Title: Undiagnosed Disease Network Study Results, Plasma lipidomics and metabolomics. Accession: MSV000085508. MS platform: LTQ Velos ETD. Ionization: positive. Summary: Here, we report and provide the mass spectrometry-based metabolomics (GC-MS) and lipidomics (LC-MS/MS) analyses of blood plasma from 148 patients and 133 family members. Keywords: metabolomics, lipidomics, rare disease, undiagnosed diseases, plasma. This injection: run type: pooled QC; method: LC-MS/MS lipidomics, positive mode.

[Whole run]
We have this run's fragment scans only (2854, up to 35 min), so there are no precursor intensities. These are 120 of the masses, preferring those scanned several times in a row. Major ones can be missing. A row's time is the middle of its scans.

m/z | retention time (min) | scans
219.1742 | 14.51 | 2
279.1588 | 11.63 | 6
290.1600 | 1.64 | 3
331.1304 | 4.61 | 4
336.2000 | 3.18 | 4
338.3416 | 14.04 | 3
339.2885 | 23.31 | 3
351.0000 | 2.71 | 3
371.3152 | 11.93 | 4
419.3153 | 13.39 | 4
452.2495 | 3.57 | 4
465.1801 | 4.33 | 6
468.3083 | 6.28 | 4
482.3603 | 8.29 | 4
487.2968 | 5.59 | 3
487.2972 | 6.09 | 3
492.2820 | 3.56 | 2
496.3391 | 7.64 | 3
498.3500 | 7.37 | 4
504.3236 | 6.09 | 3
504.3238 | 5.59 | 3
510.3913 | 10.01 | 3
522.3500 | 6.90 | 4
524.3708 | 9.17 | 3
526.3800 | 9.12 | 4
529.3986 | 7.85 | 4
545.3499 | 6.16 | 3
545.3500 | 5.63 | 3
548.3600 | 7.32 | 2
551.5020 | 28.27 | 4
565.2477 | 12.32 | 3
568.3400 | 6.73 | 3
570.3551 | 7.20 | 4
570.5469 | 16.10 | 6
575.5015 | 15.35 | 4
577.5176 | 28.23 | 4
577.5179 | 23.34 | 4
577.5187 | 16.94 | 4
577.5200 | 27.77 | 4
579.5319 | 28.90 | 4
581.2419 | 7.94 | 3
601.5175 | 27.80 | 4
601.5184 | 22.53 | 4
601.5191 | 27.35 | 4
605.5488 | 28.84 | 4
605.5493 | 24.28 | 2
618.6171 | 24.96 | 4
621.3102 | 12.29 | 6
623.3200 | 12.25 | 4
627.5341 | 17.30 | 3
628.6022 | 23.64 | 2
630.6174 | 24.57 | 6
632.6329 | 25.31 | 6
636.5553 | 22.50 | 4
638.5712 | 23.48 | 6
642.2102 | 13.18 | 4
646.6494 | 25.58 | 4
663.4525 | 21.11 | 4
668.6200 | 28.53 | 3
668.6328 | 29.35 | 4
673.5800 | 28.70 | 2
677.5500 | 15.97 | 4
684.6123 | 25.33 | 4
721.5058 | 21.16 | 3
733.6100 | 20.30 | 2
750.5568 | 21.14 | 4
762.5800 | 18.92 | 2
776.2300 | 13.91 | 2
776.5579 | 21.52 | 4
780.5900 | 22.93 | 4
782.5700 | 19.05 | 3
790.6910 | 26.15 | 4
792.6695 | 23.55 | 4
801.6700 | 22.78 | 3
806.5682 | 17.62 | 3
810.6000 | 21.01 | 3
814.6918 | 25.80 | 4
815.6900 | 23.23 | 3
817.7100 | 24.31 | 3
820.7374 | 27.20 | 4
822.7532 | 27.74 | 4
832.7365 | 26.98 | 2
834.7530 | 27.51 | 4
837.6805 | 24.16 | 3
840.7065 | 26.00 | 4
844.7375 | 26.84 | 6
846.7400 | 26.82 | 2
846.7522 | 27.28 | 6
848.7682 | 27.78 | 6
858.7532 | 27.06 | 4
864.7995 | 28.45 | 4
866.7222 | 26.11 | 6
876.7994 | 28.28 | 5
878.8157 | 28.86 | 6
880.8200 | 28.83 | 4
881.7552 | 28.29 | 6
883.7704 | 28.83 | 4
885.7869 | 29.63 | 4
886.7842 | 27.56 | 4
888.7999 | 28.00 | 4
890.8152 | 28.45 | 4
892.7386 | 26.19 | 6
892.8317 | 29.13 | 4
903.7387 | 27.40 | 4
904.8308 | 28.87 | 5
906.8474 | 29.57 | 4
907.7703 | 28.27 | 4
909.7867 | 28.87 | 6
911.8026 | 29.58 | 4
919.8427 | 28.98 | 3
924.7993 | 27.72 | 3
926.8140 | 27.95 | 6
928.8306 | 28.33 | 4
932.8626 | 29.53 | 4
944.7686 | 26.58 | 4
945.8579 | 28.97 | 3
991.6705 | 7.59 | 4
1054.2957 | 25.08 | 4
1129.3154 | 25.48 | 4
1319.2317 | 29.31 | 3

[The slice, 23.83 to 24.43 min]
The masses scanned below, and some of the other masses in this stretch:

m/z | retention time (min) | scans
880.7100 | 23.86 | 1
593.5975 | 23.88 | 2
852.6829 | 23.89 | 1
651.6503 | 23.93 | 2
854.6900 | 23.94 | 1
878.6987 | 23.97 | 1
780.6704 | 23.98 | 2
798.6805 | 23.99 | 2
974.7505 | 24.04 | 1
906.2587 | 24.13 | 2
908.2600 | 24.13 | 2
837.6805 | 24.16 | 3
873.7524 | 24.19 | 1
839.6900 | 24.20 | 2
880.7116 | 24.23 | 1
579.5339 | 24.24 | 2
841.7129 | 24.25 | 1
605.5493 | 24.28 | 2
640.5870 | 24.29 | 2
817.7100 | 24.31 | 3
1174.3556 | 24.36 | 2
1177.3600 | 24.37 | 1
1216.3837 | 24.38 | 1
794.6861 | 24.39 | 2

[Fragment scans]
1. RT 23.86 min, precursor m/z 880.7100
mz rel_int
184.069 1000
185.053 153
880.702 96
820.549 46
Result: Best ion formula, uncertain: C52H99NO7P+. This scan alone may not settle the call. Some main peaks are unassigned, so the spectrum may be mixed.

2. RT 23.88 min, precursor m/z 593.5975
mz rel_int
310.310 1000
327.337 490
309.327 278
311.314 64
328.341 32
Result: Likely CCCCCCCCCCCCCCCCCC(=O)NCCNC(=O)CCCCCCCCCCCCCCCCC or a close isomer (C38H76N2O2, [M+H]+). Estimated probability 0.75. Class: Fatty Acyls.
Peak assignments:
  309.327 C20H41N2+
  310.310 C20H40NO+
  327.337 C20H43N2O+

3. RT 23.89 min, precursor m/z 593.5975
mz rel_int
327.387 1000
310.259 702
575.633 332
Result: Best ion formula, uncertain: C38H77N2O2+. This scan alone may not settle the call.

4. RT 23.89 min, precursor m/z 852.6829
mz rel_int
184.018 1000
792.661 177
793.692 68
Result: Best ion formula, uncertain: C50H95NO7P+. This scan alone may not settle the call.

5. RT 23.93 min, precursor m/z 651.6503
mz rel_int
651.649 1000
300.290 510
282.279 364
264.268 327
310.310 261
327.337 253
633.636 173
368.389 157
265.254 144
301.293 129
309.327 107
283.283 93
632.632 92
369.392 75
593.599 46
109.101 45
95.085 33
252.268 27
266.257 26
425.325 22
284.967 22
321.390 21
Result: Reads as inorganic or metal-containing ion. This scan alone may not settle the call. Estimated probability 0.78.

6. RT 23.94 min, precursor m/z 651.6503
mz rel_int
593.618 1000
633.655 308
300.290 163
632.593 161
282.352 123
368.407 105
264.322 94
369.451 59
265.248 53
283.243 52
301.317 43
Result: Reads as inorganic or metal-containing ion. This scan alone may not settle the call. Estimated probability 0.78.

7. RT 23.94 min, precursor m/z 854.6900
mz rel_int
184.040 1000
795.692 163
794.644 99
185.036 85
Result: Best ion formula, uncertain: C50H95NO7P+. What was isolated is the M+2 isotope of that ion.

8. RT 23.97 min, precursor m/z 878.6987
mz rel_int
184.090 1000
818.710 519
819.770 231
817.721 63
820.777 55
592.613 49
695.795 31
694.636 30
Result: Best ion formula, uncertain: C52H97NO7P+. This scan alone may not settle the call.

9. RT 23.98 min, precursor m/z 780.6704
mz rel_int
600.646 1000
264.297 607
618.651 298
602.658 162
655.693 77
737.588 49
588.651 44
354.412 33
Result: C47H90NO7+; most likely C47H91NO8 as [M+H-H2O]+. No structure assigned. Estimated probability 0.92. Class: Sphingolipids. This scan alone may not settle the call.
Peak assignments:
  600.646 C42H82N+
  602.658 C42H84N+

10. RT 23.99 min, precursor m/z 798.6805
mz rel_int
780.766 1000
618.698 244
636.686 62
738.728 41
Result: Composition C47H92NO8+; not identified further. This scan alone may not settle the call. Some main peaks are unassigned, so the spectrum may be mixed.

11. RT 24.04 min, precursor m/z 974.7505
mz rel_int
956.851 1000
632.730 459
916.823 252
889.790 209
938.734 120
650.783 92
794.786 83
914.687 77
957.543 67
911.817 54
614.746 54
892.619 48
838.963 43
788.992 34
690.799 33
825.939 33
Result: Composition C54H104NO13+; not identified further. This scan alone may not settle the call. Some main peaks are unassigned, so the spectrum may be mixed.

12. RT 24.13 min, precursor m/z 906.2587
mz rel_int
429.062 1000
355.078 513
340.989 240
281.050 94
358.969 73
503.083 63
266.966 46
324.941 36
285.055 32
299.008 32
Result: Reads as siloxane background ion. This scan alone may not settle the call. Estimated probability 0.93.

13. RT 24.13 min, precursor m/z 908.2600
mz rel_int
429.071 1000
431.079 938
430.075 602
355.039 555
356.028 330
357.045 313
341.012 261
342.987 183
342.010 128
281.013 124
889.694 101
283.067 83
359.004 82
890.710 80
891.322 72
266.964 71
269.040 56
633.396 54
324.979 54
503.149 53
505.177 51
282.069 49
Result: Reads as siloxane background ion. This scan alone may not settle the call. Estimated probability 0.93.

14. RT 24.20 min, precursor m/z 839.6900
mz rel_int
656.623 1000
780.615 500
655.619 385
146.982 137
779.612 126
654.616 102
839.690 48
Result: Tentatively the lipid SM 42:1;O2 (C47H95N2O6P, [M+Na]+). What was isolated is the M+2 isotope of that ion. Estimated probability 0.56.

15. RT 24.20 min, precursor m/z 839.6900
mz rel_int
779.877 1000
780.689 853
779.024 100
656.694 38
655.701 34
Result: Best ion formula, uncertain: C47H95N2NaO6P+. What was isolated is the M+2 isotope of that ion.

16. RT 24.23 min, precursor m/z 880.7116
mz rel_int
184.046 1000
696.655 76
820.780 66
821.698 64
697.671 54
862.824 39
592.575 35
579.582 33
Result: Best ion formula, uncertain: C52H99NO7P+. This scan alone may not settle the call.

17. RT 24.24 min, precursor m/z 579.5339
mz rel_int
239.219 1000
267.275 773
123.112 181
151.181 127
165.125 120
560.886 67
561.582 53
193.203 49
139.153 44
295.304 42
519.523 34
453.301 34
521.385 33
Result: Composition C37H71O4+; not identified further. This scan alone may not settle the call.

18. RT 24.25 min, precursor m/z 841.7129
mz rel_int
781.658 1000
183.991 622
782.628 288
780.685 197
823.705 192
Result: Probably SM 44:2;O2, C49H97N2O6P, as [M+H]+. This scan alone may not settle the call. Estimated probability 0.73.
Peak assignments:
  183.991 C7H5O4P+•
  781.658 C46H90N2O5P+
  823.705 C49H96N2O5P+

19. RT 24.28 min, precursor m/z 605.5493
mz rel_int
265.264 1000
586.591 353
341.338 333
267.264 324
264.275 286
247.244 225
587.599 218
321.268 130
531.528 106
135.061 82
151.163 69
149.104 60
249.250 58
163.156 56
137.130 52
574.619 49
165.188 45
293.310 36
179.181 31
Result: Best ion formula, uncertain: C39H73O4+. Some main peaks are unassigned, so the spectrum may be mixed.

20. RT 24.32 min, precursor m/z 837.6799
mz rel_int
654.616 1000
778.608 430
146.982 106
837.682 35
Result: Probably SM 42:1;O2, C47H95N2O6P, as [M+Na]+. Estimated probability 0.83.
Peak assignments:
  146.982 C2H5NaO4P+
  778.608 C44H86NNaO6P+
  837.682 precursor

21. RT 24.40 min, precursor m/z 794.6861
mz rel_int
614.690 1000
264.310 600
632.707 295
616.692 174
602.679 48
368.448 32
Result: Best ion formula, uncertain: C48H92NO7+. This scan alone may not settle the call.

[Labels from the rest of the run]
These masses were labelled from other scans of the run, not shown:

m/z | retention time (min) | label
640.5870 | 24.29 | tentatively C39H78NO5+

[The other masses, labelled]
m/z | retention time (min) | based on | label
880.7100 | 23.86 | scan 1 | tentatively C52H99NO7P+ (the spectrum may be mixed)
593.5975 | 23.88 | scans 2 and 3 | likely CCCCCCCCCCCCCCCCCC(=O)NCCNC(=O)CCCCCCCCCCCCCCCCC or an isomer, C38H76N2O2 [M+H]+, usually a lab contaminant
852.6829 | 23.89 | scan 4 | tentatively C50H95NO7P+
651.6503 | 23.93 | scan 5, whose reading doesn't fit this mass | unknown
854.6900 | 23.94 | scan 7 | perhaps an isotope peak of C50H95NO7P+
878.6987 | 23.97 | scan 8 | tentatively C52H97NO7P+
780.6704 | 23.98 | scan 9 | probably C47H91NO8 [M+H-H2O]+
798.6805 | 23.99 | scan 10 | probably C47H92NO8+ (the spectrum may be mixed)
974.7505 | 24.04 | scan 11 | probably C54H104NO13+ (the spectrum may be mixed)
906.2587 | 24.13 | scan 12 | probably a siloxane background ion
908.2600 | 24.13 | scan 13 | probably a siloxane background ion
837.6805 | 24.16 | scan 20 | likely SM 42:1;O2, C47H95N2O6P [M+Na]+
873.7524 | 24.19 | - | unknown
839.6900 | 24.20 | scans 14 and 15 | perhaps an isotope peak of C47H95N2NaO6P+
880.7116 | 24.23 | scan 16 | tentatively C52H99NO7P+
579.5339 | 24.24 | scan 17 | probably C37H71O4+
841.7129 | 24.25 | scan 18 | likely SM 44:2;O2, C49H97N2O6P [M+H]+
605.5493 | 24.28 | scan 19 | tentatively C39H73O4+ (the spectrum may be mixed)
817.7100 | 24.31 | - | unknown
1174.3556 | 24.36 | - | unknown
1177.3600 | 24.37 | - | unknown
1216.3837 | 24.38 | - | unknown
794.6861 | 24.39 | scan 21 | tentatively C48H92NO7+